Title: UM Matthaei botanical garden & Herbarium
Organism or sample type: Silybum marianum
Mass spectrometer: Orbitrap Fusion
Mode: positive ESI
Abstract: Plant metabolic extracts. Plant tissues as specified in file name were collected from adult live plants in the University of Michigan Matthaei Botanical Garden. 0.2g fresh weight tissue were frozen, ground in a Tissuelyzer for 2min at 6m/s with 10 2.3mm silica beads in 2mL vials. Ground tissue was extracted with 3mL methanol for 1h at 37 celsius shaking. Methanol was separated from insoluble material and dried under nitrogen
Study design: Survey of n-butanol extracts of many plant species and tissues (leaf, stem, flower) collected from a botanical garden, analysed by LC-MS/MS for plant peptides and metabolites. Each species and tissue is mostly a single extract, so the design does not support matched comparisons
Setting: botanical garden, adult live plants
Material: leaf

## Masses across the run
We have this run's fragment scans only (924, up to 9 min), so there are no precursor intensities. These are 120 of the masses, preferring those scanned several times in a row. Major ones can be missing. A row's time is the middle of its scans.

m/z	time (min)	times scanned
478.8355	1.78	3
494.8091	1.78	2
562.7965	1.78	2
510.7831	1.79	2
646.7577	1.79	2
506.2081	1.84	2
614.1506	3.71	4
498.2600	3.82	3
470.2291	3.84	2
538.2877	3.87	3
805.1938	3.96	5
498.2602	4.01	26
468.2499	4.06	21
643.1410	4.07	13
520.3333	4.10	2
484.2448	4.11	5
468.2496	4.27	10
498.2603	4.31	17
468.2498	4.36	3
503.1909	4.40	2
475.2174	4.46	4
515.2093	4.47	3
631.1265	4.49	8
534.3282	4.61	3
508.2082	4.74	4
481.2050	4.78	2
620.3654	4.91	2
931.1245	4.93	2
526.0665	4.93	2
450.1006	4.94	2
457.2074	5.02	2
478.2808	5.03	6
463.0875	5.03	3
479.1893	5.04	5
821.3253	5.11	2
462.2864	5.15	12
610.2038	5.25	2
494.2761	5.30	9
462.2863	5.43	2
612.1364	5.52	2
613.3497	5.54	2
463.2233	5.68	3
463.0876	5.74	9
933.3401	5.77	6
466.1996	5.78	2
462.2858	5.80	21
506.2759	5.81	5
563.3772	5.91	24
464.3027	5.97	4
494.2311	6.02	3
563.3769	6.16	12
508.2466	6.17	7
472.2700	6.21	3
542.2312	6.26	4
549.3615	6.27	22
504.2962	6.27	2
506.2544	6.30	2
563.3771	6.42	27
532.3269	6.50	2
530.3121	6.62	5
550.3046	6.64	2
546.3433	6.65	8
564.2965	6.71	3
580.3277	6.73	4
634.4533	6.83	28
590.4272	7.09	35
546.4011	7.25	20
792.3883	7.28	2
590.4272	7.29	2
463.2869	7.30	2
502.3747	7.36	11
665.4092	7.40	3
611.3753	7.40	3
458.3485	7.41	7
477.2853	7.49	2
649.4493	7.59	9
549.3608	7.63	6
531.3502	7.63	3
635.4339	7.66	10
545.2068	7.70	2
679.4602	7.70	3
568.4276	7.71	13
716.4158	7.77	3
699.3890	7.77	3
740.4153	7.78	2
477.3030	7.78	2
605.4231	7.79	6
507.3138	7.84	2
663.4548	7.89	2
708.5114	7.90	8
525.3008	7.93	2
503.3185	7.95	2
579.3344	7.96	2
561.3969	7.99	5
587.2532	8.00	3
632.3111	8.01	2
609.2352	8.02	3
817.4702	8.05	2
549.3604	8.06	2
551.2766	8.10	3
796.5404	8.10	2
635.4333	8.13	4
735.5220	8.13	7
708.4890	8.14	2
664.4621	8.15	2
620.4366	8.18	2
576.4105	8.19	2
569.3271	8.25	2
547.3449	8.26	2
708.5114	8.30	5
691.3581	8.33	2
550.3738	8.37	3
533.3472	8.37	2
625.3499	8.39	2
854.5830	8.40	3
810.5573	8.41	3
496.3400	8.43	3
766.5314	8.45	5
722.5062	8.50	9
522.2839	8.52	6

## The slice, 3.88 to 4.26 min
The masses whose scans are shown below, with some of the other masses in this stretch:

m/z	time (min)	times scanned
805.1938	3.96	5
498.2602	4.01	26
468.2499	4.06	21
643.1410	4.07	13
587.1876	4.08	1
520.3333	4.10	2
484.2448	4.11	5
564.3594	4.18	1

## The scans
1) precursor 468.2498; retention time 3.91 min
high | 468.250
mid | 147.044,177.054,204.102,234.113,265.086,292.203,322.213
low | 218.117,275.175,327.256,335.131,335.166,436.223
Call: [M+H]+ of C26H33N3O5; a weak lead is COc1cc(C=CC(=O)NCCCCNCCCNC(=O)C=Cc2ccc(O)cc2)ccc1O or something close to it. Estimated probability 0.52.
Candidates for C26H33N3O5 [M+H]+, with the chance of each:
  COc1cc(C=CC(=O)NCCCCNCCCNC(=O)C=Cc2ccc(O)cc2)ccc1O 4%
  COc1cc(C=CC(=O)NCCCN(CCCCN)C(=O)C=Cc2ccc(O)cc2)ccc1O 4%
  COc1cc(C=CC(=O)NCCCNCCCCNC(=O)C=Cc2ccc(O)cc2)ccc1O 3%
  COc1cc(C=CC(=O)N(CCCCN)CCCNC(=O)C=Cc2ccc(O)cc2)ccc1O 3%
  other 86%
Assigned peaks:
  468.250: precursor
  436.223: C25H30N3O4+ (CH4O lost)
  335.166: C22H23O3+ (C4H11N3O2 lost)
  335.131: C24H17NO+•
  322.213: C17H28N3O3+ (C9H6O2 lost)
  292.203: C16H26N3O2+ (C10H8O3 lost)
  275.175: C16H23N2O2+ (C10H11NO3 lost)
  265.086: C17H13O3+
  234.113: C13H16NO3+
  218.117: C13H16NO2+
  204.102: C12H14NO2+
  177.054: C10H9O3+
  147.044: C9H7O2+

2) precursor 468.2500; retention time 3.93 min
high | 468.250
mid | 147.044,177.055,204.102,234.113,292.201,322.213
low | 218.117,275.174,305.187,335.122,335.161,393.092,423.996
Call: [M+H]+ of C26H33N3O5; a weak lead is COc1cc(C=CC(=O)NCCCCNCCCNC(=O)C=Cc2ccc(O)cc2)ccc1O or something close to it. Estimated probability 0.52.
Candidates for C26H33N3O5 [M+H]+, with the chance of each:
  COc1cc(C=CC(=O)NCCCCNCCCNC(=O)C=Cc2ccc(O)cc2)ccc1O 4%
  COc1cc(C=CC(=O)NCCCN(CCCCN)C(=O)C=Cc2ccc(O)cc2)ccc1O 4%
  COc1cc(C=CC(=O)NCCCNCCCCNC(=O)C=Cc2ccc(O)cc2)ccc1O 3%
  COc1cc(C=CC(=O)N(CCCCN)CCCNC(=O)C=Cc2ccc(O)cc2)ccc1O 3%
  other 86%
Assigned peaks:
  468.250: precursor
  335.161: C17H23N2O5+ (C9H11N lost)
  322.213: C17H28N3O3+ (C9H6O2 lost)
  305.187: C17H25N2O3+ (C9H9NO2 lost)
  292.201: C16H26N3O2+ (C10H8O3 lost)
  234.113: C13H16NO3+
  218.117: C13H16NO2+
  204.102: C12H14NO2+
  177.055: C10H9O3+
  147.044: C9H7O2+

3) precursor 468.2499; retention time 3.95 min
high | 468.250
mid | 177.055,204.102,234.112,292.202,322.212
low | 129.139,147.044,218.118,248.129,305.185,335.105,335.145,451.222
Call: [M+H]+ of C26H33N3O5; a weak lead is COc1cc(C=CC(=O)NCCCCNCCCNC(=O)C=Cc2ccc(O)cc2)ccc1O or something close to it. Estimated probability 0.52.
Candidates for C26H33N3O5 [M+H]+, with the chance of each:
  COc1cc(C=CC(=O)NCCCCNCCCNC(=O)C=Cc2ccc(O)cc2)ccc1O 4%
  COc1cc(C=CC(=O)NCCCN(CCCCN)C(=O)C=Cc2ccc(O)cc2)ccc1O 4%
  COc1cc(C=CC(=O)NCCCNCCCCNC(=O)C=Cc2ccc(O)cc2)ccc1O 3%
  COc1cc(C=CC(=O)N(CCCCN)CCCNC(=O)C=Cc2ccc(O)cc2)ccc1O 3%
  other 86%
Assigned peaks:
  468.250: precursor
  451.222: C26H31N2O5+ (NH3 lost)
  335.145: C25H19O+
  322.212: C17H28N3O3+ (C9H6O2 lost)
  292.202: C16H26N3O2+ (C10H8O3 lost)
  248.129: C14H18NO3+
  234.112: C13H16NO3+
  218.118: C13H16NO2+
  204.102: C12H14NO2+
  177.055: C10H9O3+
  147.044: C9H7O2+
  129.139: C7H17N2+

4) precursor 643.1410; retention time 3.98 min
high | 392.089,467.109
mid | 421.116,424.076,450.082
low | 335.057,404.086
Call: Best ion formula, uncertain: C29H27N2O15+. Estimated probability 0.66.
Assigned peaks:
  467.109: C23H19N2O9+ (C6H8O6 lost)
  450.082: C23H16NO9+ (C6H11NO6 lost)
  421.116: C23H19NO7+•
  392.089: C22H16O7+•
  335.057: C7H15N2O13+

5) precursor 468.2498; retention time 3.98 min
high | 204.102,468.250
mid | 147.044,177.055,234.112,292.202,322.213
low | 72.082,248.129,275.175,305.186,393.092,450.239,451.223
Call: [M+H]+ of C26H33N3O5; a weak lead is COc1cc(C=CC(=O)NCCCCNCCCNC(=O)C=Cc2ccc(O)cc2)ccc1O or something close to it. Estimated probability 0.52.
Candidates for C26H33N3O5 [M+H]+, with the chance of each:
  COc1cc(C=CC(=O)NCCCCNCCCNC(=O)C=Cc2ccc(O)cc2)ccc1O 4%
  COc1cc(C=CC(=O)NCCCN(CCCCN)C(=O)C=Cc2ccc(O)cc2)ccc1O 4%
  COc1cc(C=CC(=O)NCCCNCCCCNC(=O)C=Cc2ccc(O)cc2)ccc1O 3%
  COc1cc(C=CC(=O)N(CCCCN)CCCNC(=O)C=Cc2ccc(O)cc2)ccc1O 3%
  other 86%
Assigned peaks:
  468.250: precursor
  451.223: C26H31N2O5+ (NH3 lost)
  450.239: C26H32N3O4+ (H2O lost)
  322.213: C17H28N3O3+ (C9H6O2 lost)
  305.186: C17H25N2O3+ (C9H9NO2 lost)
  292.202: C16H26N3O2+ (C10H8O3 lost)
  275.175: C16H23N2O2+ (C10H11NO3 lost)
  248.129: C14H18NO3+
  234.112: C13H16NO3+
  204.102: C12H14NO2+
  177.055: C10H9O3+
  147.044: C9H7O2+
  72.082: C4H10N+

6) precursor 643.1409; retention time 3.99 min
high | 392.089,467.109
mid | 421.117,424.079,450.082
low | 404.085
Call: Best ion formula, uncertain: C29H27N2O15+. Estimated probability 0.66.
Assigned peaks:
  467.109: C23H19N2O9+ (C6H8O6 lost)
  450.082: C23H16NO9+ (C6H11NO6 lost)
  424.079: C22H16O9+•
  421.117: C26H17N2O4+
  392.089: C22H16O7+•

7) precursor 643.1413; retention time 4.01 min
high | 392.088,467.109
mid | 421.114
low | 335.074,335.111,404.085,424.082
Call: Best ion formula, uncertain: C29H27N2O15+. Estimated probability 0.66.
Assigned peaks:
  467.109: C23H19N2O9+ (C6H8O6 lost)
  421.114: C20H21O10+
  392.088: C22H16O7+•
  335.111: C17H19O7+

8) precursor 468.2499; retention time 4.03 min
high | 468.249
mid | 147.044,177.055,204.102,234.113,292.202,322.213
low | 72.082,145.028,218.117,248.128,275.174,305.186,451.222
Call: [M+H]+ of C26H33N3O5; a weak lead is COc1cc(C=CC(=O)NCCCCN(CCCN)C(=O)C=Cc2ccc(O)cc2)ccc1O or something close to it. Estimated probability 0.53. Class: Cinnamic acids and derivatives.
Candidates for C26H33N3O5 [M+H]+, with the chance of each:
  COc1cc(C=CC(=O)NCCCCN(CCCN)C(=O)C=Cc2ccc(O)cc2)ccc1O 12%
  COc1cc(C=CC(=O)NCCCCNCCCNC(=O)C=Cc2ccc(O)cc2)ccc1O 11%
  COc1cc(C=CC(=O)N(CCCCN)CCCNC(=O)C=Cc2ccc(O)cc2)ccc1O 10%
  COc1cc(C=CC(=O)NCCCNCCCCNC(=O)C=Cc2ccc(O)cc2)ccc1O 5%
  other 62%
Assigned peaks:
  468.249: precursor
  451.222: C26H31N2O5+ (NH3 lost)
  322.213: C17H28N3O3+ (C9H6O2 lost)
  305.186: C17H25N2O3+ (C9H9NO2 lost)
  292.202: C16H26N3O2+ (C10H8O3 lost)
  275.174: C16H23N2O2+ (C10H11NO3 lost)
  248.128: C14H18NO3+
  234.113: C13H16NO3+
  218.117: C13H16NO2+
  204.102: C12H14NO2+
  177.055: C10H9O3+
  147.044: C9H7O2+
  145.028: C9H5O2+
  72.082: C4H10N+

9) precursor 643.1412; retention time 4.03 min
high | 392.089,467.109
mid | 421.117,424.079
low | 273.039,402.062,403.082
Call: Best ion formula, uncertain: C29H27N2O15+. Estimated probability 0.66.
Assigned peaks:
  467.109: C23H19N2O9+ (C6H8O6 lost)
  402.062: C22H12NO7+
  392.089: C22H16O7+•

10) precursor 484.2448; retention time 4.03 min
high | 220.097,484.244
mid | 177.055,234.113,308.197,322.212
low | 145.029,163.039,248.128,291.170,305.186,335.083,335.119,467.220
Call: Ion formula C26H34N3O6+; adduct and structure open. Estimated probability 1.00.
Assigned peaks:
  484.244: precursor
  467.220: C26H31N2O6+ (NH3 lost)
  322.212: C17H28N3O3+ (C9H6O3 lost)
  308.197: C16H26N3O3+ (C10H8O3 lost)
  305.186: C17H25N2O3+ (C9H9NO3 lost)
  291.170: C16H23N2O3+ (C10H11NO3 lost)
  248.128: C14H18NO3+
  234.113: C13H16NO3+
  220.097: C12H14NO3+
  177.055: C10H9O3+
  163.039: C9H7O3+
  145.029: C9H5O2+

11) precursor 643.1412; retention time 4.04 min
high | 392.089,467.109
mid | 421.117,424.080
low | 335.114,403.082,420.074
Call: Best ion formula, uncertain: C29H27N2O15+. Estimated probability 0.66.
Assigned peaks:
  467.109: C23H19N2O9+ (C6H8O6 lost)
  424.080: C22H16O9+•
  392.089: C22H16O7+•
  335.114: C17H19O7+

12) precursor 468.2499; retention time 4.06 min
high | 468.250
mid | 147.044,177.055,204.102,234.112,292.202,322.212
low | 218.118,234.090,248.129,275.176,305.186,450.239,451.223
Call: [M+H]+ of C26H33N3O5; a weak lead is COc1cc(C=CC(=O)NCCCCN(CCCN)C(=O)C=Cc2ccc(O)cc2)ccc1O or something close to it. Estimated probability 0.53. Class: Cinnamic acids and derivatives.
Candidates for C26H33N3O5 [M+H]+, with the chance of each:
  COc1cc(C=CC(=O)NCCCCN(CCCN)C(=O)C=Cc2ccc(O)cc2)ccc1O 12%
  COc1cc(C=CC(=O)NCCCCNCCCNC(=O)C=Cc2ccc(O)cc2)ccc1O 11%
  COc1cc(C=CC(=O)N(CCCCN)CCCNC(=O)C=Cc2ccc(O)cc2)ccc1O 10%
  COc1cc(C=CC(=O)NCCCNCCCCNC(=O)C=Cc2ccc(O)cc2)ccc1O 5%
  other 62%
Assigned peaks:
  468.250: precursor
  451.223: C26H31N2O5+ (NH3 lost)
  450.239: C26H32N3O4+ (H2O lost)
  322.212: C17H28N3O3+ (C9H6O2 lost)
  305.186: C17H25N2O3+ (C9H9NO2 lost)
  292.202: C16H26N3O2+ (C10H8O3 lost)
  275.176: C16H23N2O2+ (C10H11NO3 lost)
  248.129: C14H18NO3+
  234.112: C13H16NO3+
  234.090: C16H12NO+
  218.118: C13H16NO2+
  204.102: C12H14NO2+
  177.055: C10H9O3+
  147.044: C9H7O2+

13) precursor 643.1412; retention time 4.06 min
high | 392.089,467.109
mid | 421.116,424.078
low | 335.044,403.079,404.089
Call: Best ion formula, uncertain: C29H27N2O15+. Estimated probability 0.66.
Assigned peaks:
  467.109: C23H19N2O9+ (C6H8O6 lost)
  421.116: C23H19NO7+•
  403.079: C18H15N2O9+
  392.089: C22H16O7+•

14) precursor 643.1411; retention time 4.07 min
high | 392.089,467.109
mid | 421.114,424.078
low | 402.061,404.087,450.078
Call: Best ion formula, uncertain: C29H27N2O15+. Estimated probability 0.66.
Assigned peaks:
  467.109: C23H19N2O9+ (C6H8O6 lost)
  424.078: C22H16O9+•
  421.114: C20H21O10+
  402.061: C22H12NO7+
  392.089: C22H16O7+•

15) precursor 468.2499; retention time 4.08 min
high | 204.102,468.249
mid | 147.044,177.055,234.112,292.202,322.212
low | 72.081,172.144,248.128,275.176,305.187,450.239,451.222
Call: [M+H]+ of C26H33N3O5; a weak lead is COc1cc(C=CC(=O)NCCCCN(CCCN)C(=O)C=Cc2ccc(O)cc2)ccc1O or something close to it. Estimated probability 0.53. Class: Cinnamic acids and derivatives.
Candidates for C26H33N3O5 [M+H]+, with the chance of each:
  COc1cc(C=CC(=O)NCCCCN(CCCN)C(=O)C=Cc2ccc(O)cc2)ccc1O 12%
  COc1cc(C=CC(=O)NCCCCNCCCNC(=O)C=Cc2ccc(O)cc2)ccc1O 11%
  COc1cc(C=CC(=O)N(CCCCN)CCCNC(=O)C=Cc2ccc(O)cc2)ccc1O 10%
  COc1cc(C=CC(=O)NCCCNCCCCNC(=O)C=Cc2ccc(O)cc2)ccc1O 5%
  other 62%
Assigned peaks:
  468.249: precursor
  451.222: C26H31N2O5+ (NH3 lost)
  450.239: C26H32N3O4+ (H2O lost)
  322.212: C17H28N3O3+ (C9H6O2 lost)
  305.187: C17H25N2O3+ (C9H9NO2 lost)
  292.202: C16H26N3O2+ (C10H8O3 lost)
  275.176: C16H23N2O2+ (C10H11NO3 lost)
  248.128: C14H18NO3+
  234.112: C13H16NO3+
  204.102: C12H14NO2+
  177.055: C10H9O3+
  172.144: C8H18N3O+
  147.044: C9H7O2+
  72.081: C4H10N+

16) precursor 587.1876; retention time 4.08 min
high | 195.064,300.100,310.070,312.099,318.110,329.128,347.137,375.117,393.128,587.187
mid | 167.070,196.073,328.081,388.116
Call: Best ion formula, uncertain: C29H35N2O7S2+. Another ion of the same compound would help confirm this. Estimated probability 0.56.
Assigned peaks:
  587.187: precursor
  393.128: C22H21N2O3S+ (C7H14O4S lost)
  388.116: C27H18NS+
  329.128: C21H17N2O2+
  310.070: C17H12NO5+
  196.073: C10H12O4+•
  167.070: C9H11O3+

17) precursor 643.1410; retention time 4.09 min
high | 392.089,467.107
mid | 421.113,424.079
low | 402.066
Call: Best ion formula, uncertain: C29H27N2O15+. Estimated probability 0.66.
Assigned peaks:
  424.079: C22H16O9+•
  421.113: C20H21O10+
  392.089: C22H16O7+•

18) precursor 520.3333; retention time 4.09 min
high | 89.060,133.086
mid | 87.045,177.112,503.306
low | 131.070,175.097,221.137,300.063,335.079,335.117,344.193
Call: C22H46O12, seen as [M+NH4]+. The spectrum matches undecaethylene glycol, OCCOCCOCCOCCOCCOCCOCCOCCOCCOCCOCCO (MSI level 2). No standard was run, so an isomer is possible. (Organic oxygen compounds / Organooxygen compounds).
Assigned peaks:
  503.306: C22H47O12+ (NH3 lost)
  221.137: C10H21O5+
  177.112: C8H17O4+
  175.097: C8H15O4+
  133.086: C6H13O3+
  131.070: C6H11O3+
  89.060: C4H9O2+
  87.045: C4H7O2+

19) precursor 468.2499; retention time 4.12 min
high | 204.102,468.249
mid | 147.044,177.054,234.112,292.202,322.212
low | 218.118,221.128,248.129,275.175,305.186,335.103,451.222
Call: [M+H]+ of C26H33N3O5; a weak lead is COc1cc(C=CC(=O)NCCCCN(CCCN)C(=O)C=Cc2ccc(O)cc2)ccc1O or something close to it. Estimated probability 0.53.
Candidates for C26H33N3O5 [M+H]+, with the chance of each:
  COc1cc(C=CC(=O)NCCCCN(CCCN)C(=O)C=Cc2ccc(O)cc2)ccc1O 12%
  COc1cc(C=CC(=O)NCCCCNCCCNC(=O)C=Cc2ccc(O)cc2)ccc1O 11%
  COc1cc(C=CC(=O)N(CCCCN)CCCNC(=O)C=Cc2ccc(O)cc2)ccc1O 10%
  COc1cc(C=CC(=O)NCCCNCCCCNC(=O)C=Cc2ccc(O)cc2)ccc1O 5%
  other 62%
Assigned peaks:
  468.249: precursor
  451.222: C26H31N2O5+ (NH3 lost)
  322.212: C17H28N3O3+ (C9H6O2 lost)
  305.186: C17H25N2O3+ (C9H9NO2 lost)
  292.202: C16H26N3O2+ (C10H8O3 lost)
  275.175: C16H23N2O2+ (C10H11NO3 lost)
  248.129: C14H18NO3+
  234.112: C13H16NO3+
  221.128: C12H17N2O2+
  218.118: C13H16NO2+
  204.102: C12H14NO2+
  177.054: C10H9O3+
  147.044: C9H7O2+

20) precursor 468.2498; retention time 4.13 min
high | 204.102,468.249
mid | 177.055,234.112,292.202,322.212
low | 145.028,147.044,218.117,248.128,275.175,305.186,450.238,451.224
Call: [M+H]+ of C26H33N3O5; a weak lead is COc1cc(C=CC(=O)NCCCCNCCCNC(=O)C=Cc2ccc(O)cc2)ccc1O or something close to it. Estimated probability 0.52.
Candidates for C26H33N3O5 [M+H]+, with the chance of each:
  COc1cc(C=CC(=O)NCCCCNCCCNC(=O)C=Cc2ccc(O)cc2)ccc1O 4%
  COc1cc(C=CC(=O)NCCCN(CCCCN)C(=O)C=Cc2ccc(O)cc2)ccc1O 4%
  COc1cc(C=CC(=O)NCCCNCCCCNC(=O)C=Cc2ccc(O)cc2)ccc1O 3%
  COc1cc(C=CC(=O)N(CCCCN)CCCNC(=O)C=Cc2ccc(O)cc2)ccc1O 3%
  other 86%
Assigned peaks:
  468.249: precursor
  451.224: C26H31N2O5+ (NH3 lost)
  450.238: C26H32N3O4+ (H2O lost)
  322.212: C17H28N3O3+ (C9H6O2 lost)
  305.186: C17H25N2O3+ (C9H9NO2 lost)
  292.202: C16H26N3O2+ (C10H8O3 lost)
  275.175: C16H23N2O2+ (C10H11NO3 lost)
  248.128: C14H18NO3+
  234.112: C13H16NO3+
  218.117: C13H16NO2+
  204.102: C12H14NO2+
  177.055: C10H9O3+
  147.044: C9H7O2+
  145.028: C9H5O2+

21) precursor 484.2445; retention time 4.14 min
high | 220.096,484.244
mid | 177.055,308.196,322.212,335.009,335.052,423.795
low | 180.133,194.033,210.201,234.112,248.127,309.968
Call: Likely Caffeoyl,feruloyl-spermidine, COc1cc(C=CC(=O)NCCCCNCCCNC(=O)C=Cc2ccc(O)c(O)c2)ccc1O or a close isomer (C26H33N3O6, [M+H]+). Estimated probability 0.78.
Candidates for C26H33N3O6 [M+H]+, with the chance of each:
  Caffeoyl,feruloyl-spermidine, COc1cc(C=CC(=O)NCCCCNCCCNC(=O)C=Cc2ccc(O)c(O)c2)ccc1O 20%
  COc1ccc(C=CC(=O)NCCCCNCCCNC(=O)C=Cc2ccc(O)c(O)c2)cc1O (in silico) 3%
  other 77%
Assigned peaks:
  484.244: precursor
  322.212: C17H28N3O3+ (C9H6O3 lost)
  308.196: C16H26N3O3+ (C10H8O3 lost)
  248.127: C14H18NO3+
  234.112: C13H16NO3+
  220.096: C12H14NO3+
  194.033: C8H6N2O4+•
  177.055: C10H9O3+

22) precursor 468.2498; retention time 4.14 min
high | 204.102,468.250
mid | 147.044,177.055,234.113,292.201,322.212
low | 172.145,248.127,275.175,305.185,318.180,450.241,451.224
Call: [M+H]+ of C26H33N3O5; a weak lead is COc1cc(C=CC(=O)NCCCCNCCCNC(=O)C=Cc2ccc(O)cc2)ccc1O or something close to it. Estimated probability 0.52.
Candidates for C26H33N3O5 [M+H]+, with the chance of each:
  COc1cc(C=CC(=O)NCCCCNCCCNC(=O)C=Cc2ccc(O)cc2)ccc1O 4%
  COc1cc(C=CC(=O)NCCCN(CCCCN)C(=O)C=Cc2ccc(O)cc2)ccc1O 4%
  COc1cc(C=CC(=O)NCCCNCCCCNC(=O)C=Cc2ccc(O)cc2)ccc1O 3%
  COc1cc(C=CC(=O)N(CCCCN)CCCNC(=O)C=Cc2ccc(O)cc2)ccc1O 3%
  other 86%
Assigned peaks:
  468.250: precursor
  451.224: C26H31N2O5+ (NH3 lost)
  450.241: C26H32N3O4+ (H2O lost)
  322.212: C17H28N3O3+ (C9H6O2 lost)
  318.180: C17H24N3O3+ (C9H10O2 lost)
  305.185: C17H25N2O3+ (C9H9NO2 lost)
  292.201: C16H26N3O2+ (C10H8O3 lost)
  275.175: C16H23N2O2+ (C10H11NO3 lost)
  248.127: C14H18NO3+
  234.113: C13H16NO3+
  204.102: C12H14NO2+
  177.055: C10H9O3+
  172.145: C8H18N3O+
  147.044: C9H7O2+

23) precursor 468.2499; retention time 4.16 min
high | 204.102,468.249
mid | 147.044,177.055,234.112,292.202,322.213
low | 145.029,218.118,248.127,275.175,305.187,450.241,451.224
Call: [M+H]+ of C26H33N3O5; a weak lead is COc1cc(C=CC(=O)NCCCCNCCCNC(=O)C=Cc2ccc(O)cc2)ccc1O or something close to it. Estimated probability 0.52.
Candidates for C26H33N3O5 [M+H]+, with the chance of each:
  COc1cc(C=CC(=O)NCCCCNCCCNC(=O)C=Cc2ccc(O)cc2)ccc1O 4%
  COc1cc(C=CC(=O)NCCCN(CCCCN)C(=O)C=Cc2ccc(O)cc2)ccc1O 4%
  COc1cc(C=CC(=O)NCCCNCCCCNC(=O)C=Cc2ccc(O)cc2)ccc1O 3%
  COc1cc(C=CC(=O)N(CCCCN)CCCNC(=O)C=Cc2ccc(O)cc2)ccc1O 3%
  other 86%
Assigned peaks:
  468.249: precursor
  451.224: C26H31N2O5+ (NH3 lost)
  450.241: C26H32N3O4+ (H2O lost)
  322.213: C17H28N3O3+ (C9H6O2 lost)
  305.187: C17H25N2O3+ (C9H9NO2 lost)
  292.202: C16H26N3O2+ (C10H8O3 lost)
  275.175: C16H23N2O2+ (C10H11NO3 lost)
  248.127: C14H18NO3+
  234.112: C13H16NO3+
  218.118: C13H16NO2+
  204.102: C12H14NO2+
  177.055: C10H9O3+
  147.044: C9H7O2+
  145.029: C9H5O2+

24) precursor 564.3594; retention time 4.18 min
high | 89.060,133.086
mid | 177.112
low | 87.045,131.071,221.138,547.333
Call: Neutral formula C24H50O13 ([M+NH4]+); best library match dodecaethylene glycol, SMILES OCCOCCOCCOCCOCCOCCOCCOCCOCCOCCOCCOCCO. (Organic oxygen compounds > Organooxygen compounds).
Assigned peaks:
  547.333: C24H51O13+ (NH3 lost)
  221.138: C10H21O5+
  177.112: C8H17O4+
  133.086: C6H13O3+
  131.071: C6H11O3+
  89.060: C4H9O2+
  87.045: C4H7O2+

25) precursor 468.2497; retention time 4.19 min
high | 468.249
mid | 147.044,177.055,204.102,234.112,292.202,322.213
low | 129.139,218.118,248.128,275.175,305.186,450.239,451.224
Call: [M+H]+ of C26H33N3O5; a weak lead is COc1cc(C=CC(=O)NCCCCNCCCNC(=O)C=Cc2ccc(O)cc2)ccc1O or something close to it. Estimated probability 0.52.
Candidates for C26H33N3O5 [M+H]+, with the chance of each:
  COc1cc(C=CC(=O)NCCCCNCCCNC(=O)C=Cc2ccc(O)cc2)ccc1O 4%
  COc1cc(C=CC(=O)NCCCN(CCCCN)C(=O)C=Cc2ccc(O)cc2)ccc1O 4%
  COc1cc(C=CC(=O)NCCCNCCCCNC(=O)C=Cc2ccc(O)cc2)ccc1O 3%
  COc1cc(C=CC(=O)N(CCCCN)CCCNC(=O)C=Cc2ccc(O)cc2)ccc1O 3%
  other 86%
Assigned peaks:
  468.249: precursor
  451.224: C26H31N2O5+ (NH3 lost)
  450.239: C26H32N3O4+ (H2O lost)
  322.213: C17H28N3O3+ (C9H6O2 lost)
  305.186: C17H25N2O3+ (C9H9NO2 lost)
  292.202: C16H26N3O2+ (C10H8O3 lost)
  275.175: C16H23N2O2+ (C10H11NO3 lost)
  248.128: C14H18NO3+
  234.112: C13H16NO3+
  218.118: C13H16NO2+
  204.102: C12H14NO2+
  177.055: C10H9O3+
  147.044: C9H7O2+
  129.139: C7H17N2+

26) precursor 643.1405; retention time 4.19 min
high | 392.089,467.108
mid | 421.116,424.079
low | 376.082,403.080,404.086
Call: Best ion formula, uncertain: C29H27N2O15+. Estimated probability 0.66.
Assigned peaks:
  467.108: C23H19N2O9+ (C6H8O6 lost)
  421.116: C23H19NO7+•
  392.089: C22H16O7+•

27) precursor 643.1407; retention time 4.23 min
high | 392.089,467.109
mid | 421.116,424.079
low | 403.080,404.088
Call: Best ion formula, uncertain: C29H27N2O15+. Estimated probability 0.66.
Assigned peaks:
  467.109: C23H19N2O9+ (C6H8O6 lost)
  421.116: C23H19NO7+•
  392.089: C22H16O7+•

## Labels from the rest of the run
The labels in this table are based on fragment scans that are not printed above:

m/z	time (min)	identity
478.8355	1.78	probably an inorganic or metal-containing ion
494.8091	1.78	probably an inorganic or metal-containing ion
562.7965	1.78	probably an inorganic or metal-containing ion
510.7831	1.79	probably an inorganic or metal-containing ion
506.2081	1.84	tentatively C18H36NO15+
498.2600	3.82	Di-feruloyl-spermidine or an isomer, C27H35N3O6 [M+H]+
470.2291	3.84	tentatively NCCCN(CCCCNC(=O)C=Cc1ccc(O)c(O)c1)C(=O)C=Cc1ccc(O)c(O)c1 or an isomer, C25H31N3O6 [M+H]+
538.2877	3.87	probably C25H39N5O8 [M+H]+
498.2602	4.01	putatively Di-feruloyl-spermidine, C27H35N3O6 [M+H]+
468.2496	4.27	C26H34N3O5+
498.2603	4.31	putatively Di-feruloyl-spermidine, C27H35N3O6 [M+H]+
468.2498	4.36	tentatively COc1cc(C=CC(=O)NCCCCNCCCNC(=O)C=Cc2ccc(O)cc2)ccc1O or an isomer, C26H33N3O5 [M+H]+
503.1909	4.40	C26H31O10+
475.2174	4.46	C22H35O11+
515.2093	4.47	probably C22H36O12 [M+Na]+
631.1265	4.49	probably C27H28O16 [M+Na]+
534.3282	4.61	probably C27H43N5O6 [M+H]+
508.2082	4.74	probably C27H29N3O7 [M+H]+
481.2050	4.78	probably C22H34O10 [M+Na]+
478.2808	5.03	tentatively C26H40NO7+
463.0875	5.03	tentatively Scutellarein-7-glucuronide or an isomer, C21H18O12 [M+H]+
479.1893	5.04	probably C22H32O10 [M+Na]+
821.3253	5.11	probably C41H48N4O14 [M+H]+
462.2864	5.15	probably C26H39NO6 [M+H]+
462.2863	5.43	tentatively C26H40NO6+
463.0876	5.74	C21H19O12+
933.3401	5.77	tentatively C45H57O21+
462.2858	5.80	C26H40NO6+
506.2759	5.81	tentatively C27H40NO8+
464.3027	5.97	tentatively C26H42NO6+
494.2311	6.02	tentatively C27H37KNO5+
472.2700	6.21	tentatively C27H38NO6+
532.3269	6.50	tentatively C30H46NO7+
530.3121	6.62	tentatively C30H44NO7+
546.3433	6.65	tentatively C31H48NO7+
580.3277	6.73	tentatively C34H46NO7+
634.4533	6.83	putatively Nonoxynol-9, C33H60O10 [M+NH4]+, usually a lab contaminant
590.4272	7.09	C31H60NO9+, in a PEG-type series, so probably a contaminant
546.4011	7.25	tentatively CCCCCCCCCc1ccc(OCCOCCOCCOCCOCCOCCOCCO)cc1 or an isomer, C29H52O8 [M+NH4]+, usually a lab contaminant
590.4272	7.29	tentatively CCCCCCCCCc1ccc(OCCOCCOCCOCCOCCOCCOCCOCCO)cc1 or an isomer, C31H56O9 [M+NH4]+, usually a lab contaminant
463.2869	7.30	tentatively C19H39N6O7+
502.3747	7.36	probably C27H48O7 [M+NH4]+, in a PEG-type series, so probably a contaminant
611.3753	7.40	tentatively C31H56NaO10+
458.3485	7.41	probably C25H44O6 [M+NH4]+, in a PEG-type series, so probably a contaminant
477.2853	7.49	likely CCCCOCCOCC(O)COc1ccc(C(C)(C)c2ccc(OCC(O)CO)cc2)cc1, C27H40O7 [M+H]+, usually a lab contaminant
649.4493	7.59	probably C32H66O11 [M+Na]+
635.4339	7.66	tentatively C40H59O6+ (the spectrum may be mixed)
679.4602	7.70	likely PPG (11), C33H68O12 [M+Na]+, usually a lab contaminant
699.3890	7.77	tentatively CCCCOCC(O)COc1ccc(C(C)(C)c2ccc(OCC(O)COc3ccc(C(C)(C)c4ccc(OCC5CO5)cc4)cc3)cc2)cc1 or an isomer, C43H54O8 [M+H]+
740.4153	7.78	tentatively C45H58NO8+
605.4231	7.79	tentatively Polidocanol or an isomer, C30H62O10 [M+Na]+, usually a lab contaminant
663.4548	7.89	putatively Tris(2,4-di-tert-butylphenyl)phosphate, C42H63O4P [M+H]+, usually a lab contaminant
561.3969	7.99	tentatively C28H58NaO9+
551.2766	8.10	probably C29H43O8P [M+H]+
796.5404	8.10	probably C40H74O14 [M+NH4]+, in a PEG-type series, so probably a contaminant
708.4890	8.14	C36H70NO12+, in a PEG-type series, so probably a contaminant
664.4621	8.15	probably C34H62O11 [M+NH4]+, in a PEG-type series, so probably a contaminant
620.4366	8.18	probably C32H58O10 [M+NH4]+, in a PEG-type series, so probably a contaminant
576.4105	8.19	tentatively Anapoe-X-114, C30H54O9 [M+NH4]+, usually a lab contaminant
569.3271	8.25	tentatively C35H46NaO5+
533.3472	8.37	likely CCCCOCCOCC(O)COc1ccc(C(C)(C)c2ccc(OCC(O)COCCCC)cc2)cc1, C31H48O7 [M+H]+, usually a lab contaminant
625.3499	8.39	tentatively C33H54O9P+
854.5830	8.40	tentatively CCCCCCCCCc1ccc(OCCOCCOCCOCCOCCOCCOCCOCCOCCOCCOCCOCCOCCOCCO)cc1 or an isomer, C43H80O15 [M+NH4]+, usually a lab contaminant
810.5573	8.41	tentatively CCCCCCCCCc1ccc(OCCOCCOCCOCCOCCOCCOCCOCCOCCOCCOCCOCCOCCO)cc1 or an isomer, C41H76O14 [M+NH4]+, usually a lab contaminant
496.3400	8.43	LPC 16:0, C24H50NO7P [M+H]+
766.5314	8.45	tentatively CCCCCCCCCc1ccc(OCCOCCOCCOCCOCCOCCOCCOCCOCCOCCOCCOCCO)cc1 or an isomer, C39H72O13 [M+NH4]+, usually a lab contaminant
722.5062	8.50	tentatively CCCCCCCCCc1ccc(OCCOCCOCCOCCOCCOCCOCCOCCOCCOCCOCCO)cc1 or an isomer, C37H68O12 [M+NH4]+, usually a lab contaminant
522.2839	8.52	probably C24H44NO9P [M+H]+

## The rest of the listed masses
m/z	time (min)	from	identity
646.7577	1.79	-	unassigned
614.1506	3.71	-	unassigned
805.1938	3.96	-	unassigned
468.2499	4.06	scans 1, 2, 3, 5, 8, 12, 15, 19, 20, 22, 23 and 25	tentatively COc1cc(C=CC(=O)NCCCCNCCCNC(=O)C=Cc2ccc(O)cc2)ccc1O or an isomer, C26H33N3O5 [M+H]+
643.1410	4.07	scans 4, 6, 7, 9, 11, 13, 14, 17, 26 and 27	tentatively C29H27N2O15+
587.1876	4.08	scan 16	tentatively C29H35N2O7S2+
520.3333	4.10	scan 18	putatively undecaethylene glycol, C22H46O12 [M+NH4]+, usually a lab contaminant
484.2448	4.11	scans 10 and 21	likely Caffeoyl,feruloyl-spermidine or an isomer, C26H33N3O6 [M+H]+
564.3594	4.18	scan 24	putatively dodecaethylene glycol, C24H50O13 [M+NH4]+, usually a lab contaminant
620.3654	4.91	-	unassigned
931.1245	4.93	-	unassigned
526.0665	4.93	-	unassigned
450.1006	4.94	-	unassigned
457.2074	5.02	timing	probably [M+H]+ of the molecule that gives 479.1893 (C22H32O10)
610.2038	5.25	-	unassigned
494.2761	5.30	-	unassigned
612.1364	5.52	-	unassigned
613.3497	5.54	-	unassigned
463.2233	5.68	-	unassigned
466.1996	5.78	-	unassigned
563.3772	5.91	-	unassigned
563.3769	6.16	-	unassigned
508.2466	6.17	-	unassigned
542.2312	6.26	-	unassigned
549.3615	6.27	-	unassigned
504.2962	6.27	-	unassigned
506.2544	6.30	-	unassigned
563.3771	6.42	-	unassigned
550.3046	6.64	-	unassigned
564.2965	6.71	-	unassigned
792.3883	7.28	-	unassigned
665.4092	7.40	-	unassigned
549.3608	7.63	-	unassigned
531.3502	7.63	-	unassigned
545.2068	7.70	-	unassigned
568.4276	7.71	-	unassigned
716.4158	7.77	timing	probably [M+NH4]+ of the molecule that gives 699.3890 (C43H54O8)
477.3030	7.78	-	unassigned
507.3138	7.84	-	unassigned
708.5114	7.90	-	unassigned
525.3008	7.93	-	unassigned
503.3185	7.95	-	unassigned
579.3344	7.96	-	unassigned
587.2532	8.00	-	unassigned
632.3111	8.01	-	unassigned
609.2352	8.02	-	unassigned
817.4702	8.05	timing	probably [M+K]+ of the molecule that gives 796.5404 (C40H74O14), in a PEG-type series, so probably a contaminant
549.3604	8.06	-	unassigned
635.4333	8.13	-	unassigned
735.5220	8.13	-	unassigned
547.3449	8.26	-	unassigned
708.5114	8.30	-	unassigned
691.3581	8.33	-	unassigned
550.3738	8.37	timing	probably [M+NH4]+ of the molecule that gives 533.3472 (C31H48O7), usually a lab contaminant

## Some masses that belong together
- At 5.04 min, 2 masses probably come from one molecule, C22H32O10: 479.1893 [M+Na]+ and 457.2074 [M+H]+.
- At 7.77 min, 2 masses probably come from one molecule, tentatively CCCCOCC(O)COc1ccc(C(C)(C)c2ccc(OCC(O)COc3ccc(C(C)(C)c4ccc(OCC5CO5)cc4)cc3)cc2)cc1 or an isomer (C43H54O8): 699.3890 [M+H]+ and 716.4158 [M+NH4]+.
- At 8.10 min, 2 masses probably come from one molecule, C40H74O14, in a PEG-type series, so probably a contaminant: 796.5404 [M+NH4]+ and 817.4702 [M+K]+.
- At 8.37 min, 2 masses probably come from one molecule, likely CCCCOCCOCC(O)COc1ccc(C(C)(C)c2ccc(OCC(O)COCCCC)cc2)cc1 (C31H48O7), usually a lab contaminant: 533.3472 [M+H]+ and 550.3738 [M+NH4]+.